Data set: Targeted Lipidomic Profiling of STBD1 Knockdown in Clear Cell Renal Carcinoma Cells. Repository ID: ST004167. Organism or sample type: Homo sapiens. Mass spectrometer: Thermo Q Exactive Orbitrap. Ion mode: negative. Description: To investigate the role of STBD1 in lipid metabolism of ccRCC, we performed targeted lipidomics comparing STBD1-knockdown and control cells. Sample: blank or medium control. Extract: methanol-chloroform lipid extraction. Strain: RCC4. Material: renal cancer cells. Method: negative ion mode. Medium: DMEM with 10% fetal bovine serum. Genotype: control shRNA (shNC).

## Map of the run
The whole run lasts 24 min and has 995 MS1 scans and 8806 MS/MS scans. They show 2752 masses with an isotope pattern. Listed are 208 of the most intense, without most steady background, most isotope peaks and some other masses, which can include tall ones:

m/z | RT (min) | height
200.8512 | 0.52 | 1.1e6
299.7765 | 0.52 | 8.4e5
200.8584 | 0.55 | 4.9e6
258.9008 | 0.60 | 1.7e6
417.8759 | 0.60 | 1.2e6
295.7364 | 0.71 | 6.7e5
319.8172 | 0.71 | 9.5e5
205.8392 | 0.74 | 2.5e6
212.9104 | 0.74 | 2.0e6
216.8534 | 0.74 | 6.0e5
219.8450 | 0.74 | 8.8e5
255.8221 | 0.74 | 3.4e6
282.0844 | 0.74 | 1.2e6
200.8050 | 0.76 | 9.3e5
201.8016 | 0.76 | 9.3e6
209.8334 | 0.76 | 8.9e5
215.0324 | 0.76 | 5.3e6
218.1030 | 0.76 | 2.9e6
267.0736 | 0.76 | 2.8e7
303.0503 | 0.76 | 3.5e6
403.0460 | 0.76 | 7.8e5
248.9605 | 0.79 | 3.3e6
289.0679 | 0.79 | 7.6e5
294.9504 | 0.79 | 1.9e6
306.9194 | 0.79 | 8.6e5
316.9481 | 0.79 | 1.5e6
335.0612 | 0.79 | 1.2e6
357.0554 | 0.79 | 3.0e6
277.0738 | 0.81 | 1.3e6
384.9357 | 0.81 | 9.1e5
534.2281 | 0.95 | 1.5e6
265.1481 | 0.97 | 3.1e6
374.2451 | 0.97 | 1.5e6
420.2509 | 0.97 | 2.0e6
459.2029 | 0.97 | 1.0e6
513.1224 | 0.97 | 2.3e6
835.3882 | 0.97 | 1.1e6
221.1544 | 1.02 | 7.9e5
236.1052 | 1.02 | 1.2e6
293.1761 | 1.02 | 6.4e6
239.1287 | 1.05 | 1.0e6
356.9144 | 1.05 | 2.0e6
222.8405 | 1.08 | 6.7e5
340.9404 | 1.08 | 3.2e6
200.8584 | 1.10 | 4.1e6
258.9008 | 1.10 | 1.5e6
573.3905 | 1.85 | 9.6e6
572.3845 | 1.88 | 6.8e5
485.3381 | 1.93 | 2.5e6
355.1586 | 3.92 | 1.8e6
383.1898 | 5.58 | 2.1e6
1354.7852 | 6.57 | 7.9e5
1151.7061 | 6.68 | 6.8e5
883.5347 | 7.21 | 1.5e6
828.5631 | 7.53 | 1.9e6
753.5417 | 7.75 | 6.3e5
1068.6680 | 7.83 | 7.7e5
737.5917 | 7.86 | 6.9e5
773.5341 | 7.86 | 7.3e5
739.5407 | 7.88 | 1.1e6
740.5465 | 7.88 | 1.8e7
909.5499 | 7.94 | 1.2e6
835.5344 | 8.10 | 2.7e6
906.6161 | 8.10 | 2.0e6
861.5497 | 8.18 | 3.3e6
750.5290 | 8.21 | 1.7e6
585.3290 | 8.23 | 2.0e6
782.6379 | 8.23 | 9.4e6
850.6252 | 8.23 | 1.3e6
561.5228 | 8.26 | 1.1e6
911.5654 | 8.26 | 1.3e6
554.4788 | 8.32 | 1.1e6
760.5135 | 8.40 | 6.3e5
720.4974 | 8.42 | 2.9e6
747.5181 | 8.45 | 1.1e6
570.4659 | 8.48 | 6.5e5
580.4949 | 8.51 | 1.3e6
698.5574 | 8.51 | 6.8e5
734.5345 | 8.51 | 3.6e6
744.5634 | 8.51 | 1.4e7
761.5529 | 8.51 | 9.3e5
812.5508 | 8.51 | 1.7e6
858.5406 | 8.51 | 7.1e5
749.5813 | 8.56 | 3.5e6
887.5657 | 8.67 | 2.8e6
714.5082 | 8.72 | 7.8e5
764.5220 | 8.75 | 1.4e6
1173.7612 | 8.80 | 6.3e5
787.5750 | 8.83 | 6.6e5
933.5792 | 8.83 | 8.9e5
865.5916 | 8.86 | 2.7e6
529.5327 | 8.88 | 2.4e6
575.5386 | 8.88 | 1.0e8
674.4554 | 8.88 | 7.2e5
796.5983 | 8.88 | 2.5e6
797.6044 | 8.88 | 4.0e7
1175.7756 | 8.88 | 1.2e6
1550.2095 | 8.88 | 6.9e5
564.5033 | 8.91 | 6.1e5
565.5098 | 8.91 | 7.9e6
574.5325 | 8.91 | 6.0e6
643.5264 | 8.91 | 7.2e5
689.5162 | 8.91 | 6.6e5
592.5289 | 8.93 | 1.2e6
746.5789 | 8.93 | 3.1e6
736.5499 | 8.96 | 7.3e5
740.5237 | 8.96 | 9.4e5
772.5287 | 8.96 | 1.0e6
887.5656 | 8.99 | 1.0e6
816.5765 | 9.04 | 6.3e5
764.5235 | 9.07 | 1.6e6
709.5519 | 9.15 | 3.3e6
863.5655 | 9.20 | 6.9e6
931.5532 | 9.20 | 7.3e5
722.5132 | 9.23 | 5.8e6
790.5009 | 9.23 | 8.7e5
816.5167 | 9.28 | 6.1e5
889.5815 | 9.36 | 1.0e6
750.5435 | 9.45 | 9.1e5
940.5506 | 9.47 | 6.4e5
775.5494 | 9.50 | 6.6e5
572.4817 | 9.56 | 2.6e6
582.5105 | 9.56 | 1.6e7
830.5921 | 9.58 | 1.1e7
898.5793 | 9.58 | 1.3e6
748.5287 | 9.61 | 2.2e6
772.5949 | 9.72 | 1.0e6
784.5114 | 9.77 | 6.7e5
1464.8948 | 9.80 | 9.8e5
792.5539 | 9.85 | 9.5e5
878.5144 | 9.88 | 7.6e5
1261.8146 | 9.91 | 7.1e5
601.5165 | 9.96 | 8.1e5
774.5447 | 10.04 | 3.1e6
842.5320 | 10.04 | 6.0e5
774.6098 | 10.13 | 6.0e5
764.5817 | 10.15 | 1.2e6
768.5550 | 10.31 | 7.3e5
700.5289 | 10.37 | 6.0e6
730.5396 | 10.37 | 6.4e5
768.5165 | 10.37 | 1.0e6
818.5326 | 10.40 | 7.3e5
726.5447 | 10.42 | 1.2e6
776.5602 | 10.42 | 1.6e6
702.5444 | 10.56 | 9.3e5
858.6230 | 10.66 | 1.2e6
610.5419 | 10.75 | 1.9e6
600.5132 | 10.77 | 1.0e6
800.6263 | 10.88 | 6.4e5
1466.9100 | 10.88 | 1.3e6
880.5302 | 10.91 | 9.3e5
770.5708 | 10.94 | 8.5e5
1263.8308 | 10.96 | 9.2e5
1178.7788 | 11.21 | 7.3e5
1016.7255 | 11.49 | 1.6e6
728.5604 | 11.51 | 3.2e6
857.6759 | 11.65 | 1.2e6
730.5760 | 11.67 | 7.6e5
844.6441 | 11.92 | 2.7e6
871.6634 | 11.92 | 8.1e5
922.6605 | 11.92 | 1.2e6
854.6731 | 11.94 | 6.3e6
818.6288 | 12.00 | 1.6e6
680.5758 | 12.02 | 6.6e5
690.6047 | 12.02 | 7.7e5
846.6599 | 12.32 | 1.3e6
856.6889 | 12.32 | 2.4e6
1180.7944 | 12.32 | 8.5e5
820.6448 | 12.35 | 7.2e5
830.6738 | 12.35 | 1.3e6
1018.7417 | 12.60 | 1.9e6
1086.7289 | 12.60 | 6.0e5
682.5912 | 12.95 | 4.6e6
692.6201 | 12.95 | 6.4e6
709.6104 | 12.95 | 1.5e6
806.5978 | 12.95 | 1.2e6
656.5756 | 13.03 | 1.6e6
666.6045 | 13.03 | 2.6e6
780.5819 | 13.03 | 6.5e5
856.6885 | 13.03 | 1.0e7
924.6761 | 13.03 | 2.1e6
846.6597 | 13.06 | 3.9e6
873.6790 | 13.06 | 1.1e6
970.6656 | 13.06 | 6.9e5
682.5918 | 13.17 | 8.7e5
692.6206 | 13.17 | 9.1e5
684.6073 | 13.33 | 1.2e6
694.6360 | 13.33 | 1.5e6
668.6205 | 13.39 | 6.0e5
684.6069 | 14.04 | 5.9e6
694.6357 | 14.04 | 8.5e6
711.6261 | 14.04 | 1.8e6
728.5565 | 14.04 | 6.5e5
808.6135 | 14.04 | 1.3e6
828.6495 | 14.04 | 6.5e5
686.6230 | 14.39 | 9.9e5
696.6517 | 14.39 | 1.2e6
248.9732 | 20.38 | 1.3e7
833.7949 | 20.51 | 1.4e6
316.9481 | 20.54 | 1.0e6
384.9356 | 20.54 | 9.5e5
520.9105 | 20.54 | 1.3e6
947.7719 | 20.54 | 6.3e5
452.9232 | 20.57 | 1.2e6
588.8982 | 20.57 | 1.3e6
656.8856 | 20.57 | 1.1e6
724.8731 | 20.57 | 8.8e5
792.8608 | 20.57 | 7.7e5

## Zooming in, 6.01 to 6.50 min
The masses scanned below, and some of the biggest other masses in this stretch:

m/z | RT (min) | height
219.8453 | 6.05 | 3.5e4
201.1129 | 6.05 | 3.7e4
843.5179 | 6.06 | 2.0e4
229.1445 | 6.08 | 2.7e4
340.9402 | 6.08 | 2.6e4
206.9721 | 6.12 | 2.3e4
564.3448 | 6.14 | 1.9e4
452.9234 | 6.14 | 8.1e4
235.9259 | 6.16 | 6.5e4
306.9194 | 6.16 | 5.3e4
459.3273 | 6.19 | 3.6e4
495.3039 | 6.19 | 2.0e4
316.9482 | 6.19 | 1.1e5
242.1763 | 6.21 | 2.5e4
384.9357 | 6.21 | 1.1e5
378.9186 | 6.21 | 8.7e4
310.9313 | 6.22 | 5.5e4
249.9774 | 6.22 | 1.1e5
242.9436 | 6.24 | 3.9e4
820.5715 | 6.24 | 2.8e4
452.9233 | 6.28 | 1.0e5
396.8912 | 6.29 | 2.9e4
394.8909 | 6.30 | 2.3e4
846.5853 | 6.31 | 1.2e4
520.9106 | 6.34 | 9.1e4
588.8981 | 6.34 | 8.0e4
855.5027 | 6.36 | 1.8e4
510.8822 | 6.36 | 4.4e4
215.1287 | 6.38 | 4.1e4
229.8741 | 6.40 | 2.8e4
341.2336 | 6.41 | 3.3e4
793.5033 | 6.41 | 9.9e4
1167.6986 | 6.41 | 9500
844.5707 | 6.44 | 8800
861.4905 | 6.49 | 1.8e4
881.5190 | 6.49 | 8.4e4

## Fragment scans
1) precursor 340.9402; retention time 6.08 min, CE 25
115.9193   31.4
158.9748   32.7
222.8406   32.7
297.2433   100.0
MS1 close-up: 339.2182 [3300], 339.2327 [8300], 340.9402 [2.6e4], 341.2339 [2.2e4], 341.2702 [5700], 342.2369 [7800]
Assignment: Likely inorganic or metal-containing ion. The spectrum may be mixed.

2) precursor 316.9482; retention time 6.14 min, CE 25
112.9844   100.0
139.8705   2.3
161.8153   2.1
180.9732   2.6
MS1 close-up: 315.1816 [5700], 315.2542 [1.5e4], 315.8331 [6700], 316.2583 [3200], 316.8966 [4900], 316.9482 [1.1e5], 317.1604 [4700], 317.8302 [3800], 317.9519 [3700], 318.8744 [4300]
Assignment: Likely inorganic or metal-containing ion.

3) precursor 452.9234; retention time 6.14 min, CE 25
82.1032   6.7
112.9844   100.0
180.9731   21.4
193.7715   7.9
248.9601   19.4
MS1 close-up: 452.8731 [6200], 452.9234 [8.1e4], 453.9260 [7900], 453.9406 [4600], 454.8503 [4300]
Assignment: Likely inorganic or metal-containing ion.

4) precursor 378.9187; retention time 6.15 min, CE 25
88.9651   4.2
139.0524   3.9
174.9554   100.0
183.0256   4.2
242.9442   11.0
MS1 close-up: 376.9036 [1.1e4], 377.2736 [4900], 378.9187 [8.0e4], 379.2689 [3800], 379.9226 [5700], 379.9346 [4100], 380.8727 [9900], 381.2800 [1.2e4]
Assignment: Likely inorganic or metal-containing ion.

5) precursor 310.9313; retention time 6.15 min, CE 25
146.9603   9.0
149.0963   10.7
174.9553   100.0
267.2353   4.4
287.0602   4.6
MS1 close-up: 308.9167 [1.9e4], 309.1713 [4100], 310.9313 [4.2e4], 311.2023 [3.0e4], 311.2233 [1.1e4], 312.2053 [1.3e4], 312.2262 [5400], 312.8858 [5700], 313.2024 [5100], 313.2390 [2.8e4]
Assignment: Likely inorganic or metal-containing ion.

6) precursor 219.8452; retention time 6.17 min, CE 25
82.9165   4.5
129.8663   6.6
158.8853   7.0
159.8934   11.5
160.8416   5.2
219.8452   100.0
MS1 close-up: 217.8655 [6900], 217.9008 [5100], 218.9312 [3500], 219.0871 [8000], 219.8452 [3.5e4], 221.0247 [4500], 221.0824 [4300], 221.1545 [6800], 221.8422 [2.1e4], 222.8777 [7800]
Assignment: Likely inorganic or metal-containing ion.

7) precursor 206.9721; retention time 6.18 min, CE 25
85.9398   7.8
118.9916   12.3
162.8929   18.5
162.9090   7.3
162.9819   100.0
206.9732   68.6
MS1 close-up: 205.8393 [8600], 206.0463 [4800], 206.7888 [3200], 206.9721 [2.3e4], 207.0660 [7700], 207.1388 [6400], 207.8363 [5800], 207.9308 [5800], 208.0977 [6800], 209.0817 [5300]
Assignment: Likely inorganic or metal-containing ion. A better scan would help confirm this.

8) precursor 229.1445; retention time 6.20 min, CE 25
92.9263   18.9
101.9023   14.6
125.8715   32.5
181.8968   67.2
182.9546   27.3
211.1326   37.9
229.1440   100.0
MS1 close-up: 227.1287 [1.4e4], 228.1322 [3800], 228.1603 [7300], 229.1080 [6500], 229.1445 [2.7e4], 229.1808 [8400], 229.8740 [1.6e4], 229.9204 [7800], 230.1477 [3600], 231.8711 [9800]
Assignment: Tentative composition C12H21O4-.

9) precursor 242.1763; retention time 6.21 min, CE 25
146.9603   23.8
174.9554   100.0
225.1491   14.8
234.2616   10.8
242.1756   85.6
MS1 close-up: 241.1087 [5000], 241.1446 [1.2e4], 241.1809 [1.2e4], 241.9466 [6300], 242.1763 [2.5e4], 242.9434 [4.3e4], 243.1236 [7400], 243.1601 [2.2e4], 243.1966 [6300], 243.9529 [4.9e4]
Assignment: Tentative composition C13H24NO3-. The call may need more than this one scan. Much of the strong signal is not assigned to this ion.

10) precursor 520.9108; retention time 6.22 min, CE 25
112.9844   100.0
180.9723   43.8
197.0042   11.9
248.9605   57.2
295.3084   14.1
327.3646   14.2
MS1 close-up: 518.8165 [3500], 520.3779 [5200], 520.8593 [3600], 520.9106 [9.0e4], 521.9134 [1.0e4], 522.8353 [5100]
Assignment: Likely inorganic or metal-containing ion.

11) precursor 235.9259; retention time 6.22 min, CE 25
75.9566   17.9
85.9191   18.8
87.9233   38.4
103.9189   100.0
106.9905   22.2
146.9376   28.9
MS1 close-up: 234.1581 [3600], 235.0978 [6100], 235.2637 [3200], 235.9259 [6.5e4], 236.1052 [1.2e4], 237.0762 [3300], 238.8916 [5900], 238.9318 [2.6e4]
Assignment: Likely inorganic or metal-containing ion.

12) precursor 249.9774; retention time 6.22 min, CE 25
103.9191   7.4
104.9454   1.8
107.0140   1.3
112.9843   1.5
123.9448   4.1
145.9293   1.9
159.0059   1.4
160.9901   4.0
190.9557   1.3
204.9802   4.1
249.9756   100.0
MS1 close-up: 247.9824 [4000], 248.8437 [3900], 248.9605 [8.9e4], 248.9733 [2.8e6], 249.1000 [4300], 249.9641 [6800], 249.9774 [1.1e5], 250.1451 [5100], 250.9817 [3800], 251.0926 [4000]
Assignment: Likely inorganic or metal-containing ion.

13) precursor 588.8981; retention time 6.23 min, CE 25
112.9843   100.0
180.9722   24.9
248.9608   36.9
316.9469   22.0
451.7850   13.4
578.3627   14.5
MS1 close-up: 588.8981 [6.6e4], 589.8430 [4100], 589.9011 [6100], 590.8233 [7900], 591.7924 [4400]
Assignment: Likely inorganic or metal-containing ion.

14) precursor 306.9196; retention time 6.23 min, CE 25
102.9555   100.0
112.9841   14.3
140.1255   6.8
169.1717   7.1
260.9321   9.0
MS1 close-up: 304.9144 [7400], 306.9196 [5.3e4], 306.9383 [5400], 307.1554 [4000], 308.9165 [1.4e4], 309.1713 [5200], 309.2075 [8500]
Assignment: Likely inorganic or metal-containing ion.

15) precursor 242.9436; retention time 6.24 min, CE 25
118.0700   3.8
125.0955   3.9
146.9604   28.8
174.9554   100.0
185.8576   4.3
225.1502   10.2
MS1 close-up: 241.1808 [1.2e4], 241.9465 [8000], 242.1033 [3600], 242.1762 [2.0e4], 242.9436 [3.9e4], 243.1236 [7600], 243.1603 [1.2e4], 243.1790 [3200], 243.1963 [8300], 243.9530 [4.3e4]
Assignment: Likely inorganic or metal-containing ion.

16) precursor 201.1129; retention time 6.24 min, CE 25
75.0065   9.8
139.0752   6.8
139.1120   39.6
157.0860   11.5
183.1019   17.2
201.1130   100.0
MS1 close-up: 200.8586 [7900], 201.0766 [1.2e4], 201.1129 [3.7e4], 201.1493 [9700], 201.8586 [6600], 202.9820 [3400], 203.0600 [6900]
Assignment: Tentative composition C10H17O4-.
Fragment ions:
  139.1120 = C9H15O- (CH2O3 lost)
  157.0860 = C8H13O3- (C2H4O lost)
  183.1019 = C10H15O3- (H2O lost)
  201.1130 = C10H17O4- (precursor)

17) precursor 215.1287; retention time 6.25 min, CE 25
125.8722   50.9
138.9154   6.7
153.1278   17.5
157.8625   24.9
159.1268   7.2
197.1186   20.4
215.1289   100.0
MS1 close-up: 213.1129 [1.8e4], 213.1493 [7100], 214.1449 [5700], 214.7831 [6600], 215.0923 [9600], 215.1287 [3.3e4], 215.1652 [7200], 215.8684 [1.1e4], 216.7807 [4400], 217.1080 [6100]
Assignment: Likely formula C11H20O4 ([M-H]-, ion C11H19O4-).

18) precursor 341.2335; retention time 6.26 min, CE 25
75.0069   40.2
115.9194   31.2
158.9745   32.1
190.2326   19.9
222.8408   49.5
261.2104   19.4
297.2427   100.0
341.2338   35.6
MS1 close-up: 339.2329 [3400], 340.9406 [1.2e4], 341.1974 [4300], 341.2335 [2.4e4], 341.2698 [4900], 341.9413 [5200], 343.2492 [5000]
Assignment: Tentative composition C19H33O5-. Much of the strong signal is not assigned to this ion.

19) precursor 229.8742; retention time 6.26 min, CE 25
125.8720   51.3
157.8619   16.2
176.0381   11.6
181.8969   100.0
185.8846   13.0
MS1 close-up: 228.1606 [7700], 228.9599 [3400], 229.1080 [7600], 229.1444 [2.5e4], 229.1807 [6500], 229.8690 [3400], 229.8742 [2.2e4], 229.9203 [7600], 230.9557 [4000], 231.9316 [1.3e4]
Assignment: Likely inorganic or metal-containing ion.

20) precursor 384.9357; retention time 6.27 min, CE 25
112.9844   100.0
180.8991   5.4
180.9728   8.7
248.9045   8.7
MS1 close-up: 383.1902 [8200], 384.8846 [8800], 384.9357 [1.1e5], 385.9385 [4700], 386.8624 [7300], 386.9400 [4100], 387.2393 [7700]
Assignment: Likely salt cluster ion: C6O6F9Na2-.

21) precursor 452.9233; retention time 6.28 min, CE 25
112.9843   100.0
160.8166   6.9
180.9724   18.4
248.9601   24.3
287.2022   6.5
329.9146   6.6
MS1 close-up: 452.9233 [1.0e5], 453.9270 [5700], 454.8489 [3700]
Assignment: Likely inorganic or metal-containing ion.

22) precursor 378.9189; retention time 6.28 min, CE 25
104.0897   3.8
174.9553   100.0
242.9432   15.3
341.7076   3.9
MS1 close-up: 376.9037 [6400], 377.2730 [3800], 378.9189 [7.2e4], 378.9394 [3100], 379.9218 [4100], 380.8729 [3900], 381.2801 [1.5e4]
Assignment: Likely inorganic or metal-containing ion.

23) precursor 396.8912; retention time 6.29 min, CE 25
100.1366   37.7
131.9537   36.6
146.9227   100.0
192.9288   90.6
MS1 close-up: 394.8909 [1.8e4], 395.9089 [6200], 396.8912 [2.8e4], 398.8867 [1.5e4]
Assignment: Likely inorganic or metal-containing ion.

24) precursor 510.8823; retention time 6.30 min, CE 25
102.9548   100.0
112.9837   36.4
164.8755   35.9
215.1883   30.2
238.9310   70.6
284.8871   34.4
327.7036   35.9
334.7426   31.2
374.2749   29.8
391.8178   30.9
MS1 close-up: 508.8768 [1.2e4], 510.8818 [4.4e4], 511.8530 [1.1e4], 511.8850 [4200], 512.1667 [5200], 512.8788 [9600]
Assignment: Likely inorganic or metal-containing ion.

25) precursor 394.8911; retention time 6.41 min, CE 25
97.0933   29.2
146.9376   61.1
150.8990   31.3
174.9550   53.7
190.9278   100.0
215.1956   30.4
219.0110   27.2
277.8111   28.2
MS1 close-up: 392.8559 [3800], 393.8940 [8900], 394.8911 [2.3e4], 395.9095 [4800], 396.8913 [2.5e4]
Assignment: Likely copper adduct ion: CuC6H3N3O12Na-.

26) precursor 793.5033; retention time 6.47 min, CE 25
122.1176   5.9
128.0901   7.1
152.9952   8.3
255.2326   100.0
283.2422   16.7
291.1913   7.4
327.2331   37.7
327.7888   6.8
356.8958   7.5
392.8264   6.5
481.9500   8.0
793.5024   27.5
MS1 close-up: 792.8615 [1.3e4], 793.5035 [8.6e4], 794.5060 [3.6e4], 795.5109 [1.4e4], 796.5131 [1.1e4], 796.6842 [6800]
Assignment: phosphatidylglycerol (or its isomer BMP); PG 16:0_22:6; C44H75O10P; [M-H]-. Chain lengths come from the fragments; sn-positions and double-bond positions are open.
Fragment ions:
  152.9952 = C3H6O5P-
  255.2326 = C16H31O2-
  283.2422 = C21H31-
  327.2331 = C22H31O2-
  793.5024 = C44H74O10P- (precursor)

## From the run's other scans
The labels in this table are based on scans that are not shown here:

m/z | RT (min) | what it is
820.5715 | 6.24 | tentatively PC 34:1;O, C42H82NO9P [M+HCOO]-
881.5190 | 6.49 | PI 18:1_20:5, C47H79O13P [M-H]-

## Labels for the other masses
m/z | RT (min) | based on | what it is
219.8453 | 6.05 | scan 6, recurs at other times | probably an inorganic or metal-containing ion (perhaps background, or a peak's tail)
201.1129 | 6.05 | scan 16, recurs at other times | tentatively C10H17O4- (perhaps background, or a peak's tail)
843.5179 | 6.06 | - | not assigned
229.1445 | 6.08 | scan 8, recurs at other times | tentatively C12H21O4- (perhaps background, or a peak's tail)
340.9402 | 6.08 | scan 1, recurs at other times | probably an inorganic or metal-containing ion (perhaps background, or a peak's tail)
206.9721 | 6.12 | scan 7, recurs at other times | probably an inorganic or metal-containing ion (perhaps background, or a peak's tail)
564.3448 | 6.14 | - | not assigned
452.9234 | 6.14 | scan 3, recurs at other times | probably an inorganic or metal-containing ion (perhaps background, or a peak's tail)
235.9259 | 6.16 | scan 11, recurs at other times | probably an inorganic or metal-containing ion (perhaps background, or a peak's tail)
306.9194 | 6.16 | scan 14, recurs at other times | probably an inorganic or metal-containing ion (perhaps background, or a peak's tail)
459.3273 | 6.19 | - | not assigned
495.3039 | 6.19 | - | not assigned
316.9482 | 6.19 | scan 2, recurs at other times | probably an inorganic or metal-containing ion (perhaps background, or a peak's tail)
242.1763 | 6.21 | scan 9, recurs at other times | tentatively C13H24NO3- (the spectrum may be mixed) (perhaps background, or a peak's tail)
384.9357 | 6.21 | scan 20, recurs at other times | probably a salt cluster ion (perhaps background, or a peak's tail)
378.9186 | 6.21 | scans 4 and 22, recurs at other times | probably an inorganic or metal-containing ion (perhaps background, or a peak's tail)
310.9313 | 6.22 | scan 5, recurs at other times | probably an inorganic or metal-containing ion (perhaps background, or a peak's tail)
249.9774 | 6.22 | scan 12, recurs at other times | probably an inorganic or metal-containing ion (perhaps background, or a peak's tail)
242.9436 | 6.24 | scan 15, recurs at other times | probably an inorganic or metal-containing ion (perhaps background, or a peak's tail)
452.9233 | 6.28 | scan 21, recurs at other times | probably an inorganic or metal-containing ion (perhaps background, or a peak's tail)
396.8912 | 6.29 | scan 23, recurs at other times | probably an inorganic or metal-containing ion (perhaps background, or a peak's tail)
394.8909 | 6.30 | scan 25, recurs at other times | probably a copper adduct ion (perhaps background, or a peak's tail)
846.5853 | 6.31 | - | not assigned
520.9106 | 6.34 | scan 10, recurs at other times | probably an inorganic or metal-containing ion (perhaps background, or a peak's tail)
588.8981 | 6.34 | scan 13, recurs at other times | probably an inorganic or metal-containing ion (perhaps background, or a peak's tail)
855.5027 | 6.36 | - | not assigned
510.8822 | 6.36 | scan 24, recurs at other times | probably an inorganic or metal-containing ion (perhaps background, or a peak's tail)
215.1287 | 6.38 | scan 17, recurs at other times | probably C11H20O4 [M-H]- (perhaps background, or a peak's tail)
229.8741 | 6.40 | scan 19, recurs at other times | probably an inorganic or metal-containing ion (perhaps background, or a peak's tail)
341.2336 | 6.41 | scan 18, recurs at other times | tentatively C19H33O5- (the spectrum may be mixed) (perhaps background, or a peak's tail)
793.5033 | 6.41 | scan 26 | PG 16:0_22:6 or its isomer BMP, C44H75O10P [M-H]-
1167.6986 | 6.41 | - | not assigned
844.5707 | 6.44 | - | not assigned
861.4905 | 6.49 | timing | probably [M-H+HCOONa]- of the molecule that gives 793.5033 (PG 16:0_22:6 or its isomer BMP)

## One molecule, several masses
- At 6.41 min, 2 masses probably come from one molecule, PG 16:0_22:6 or its isomer BMP (C44H75O10P): 793.5033 [M-H]- and 861.4905 [M-H+HCOONa]-.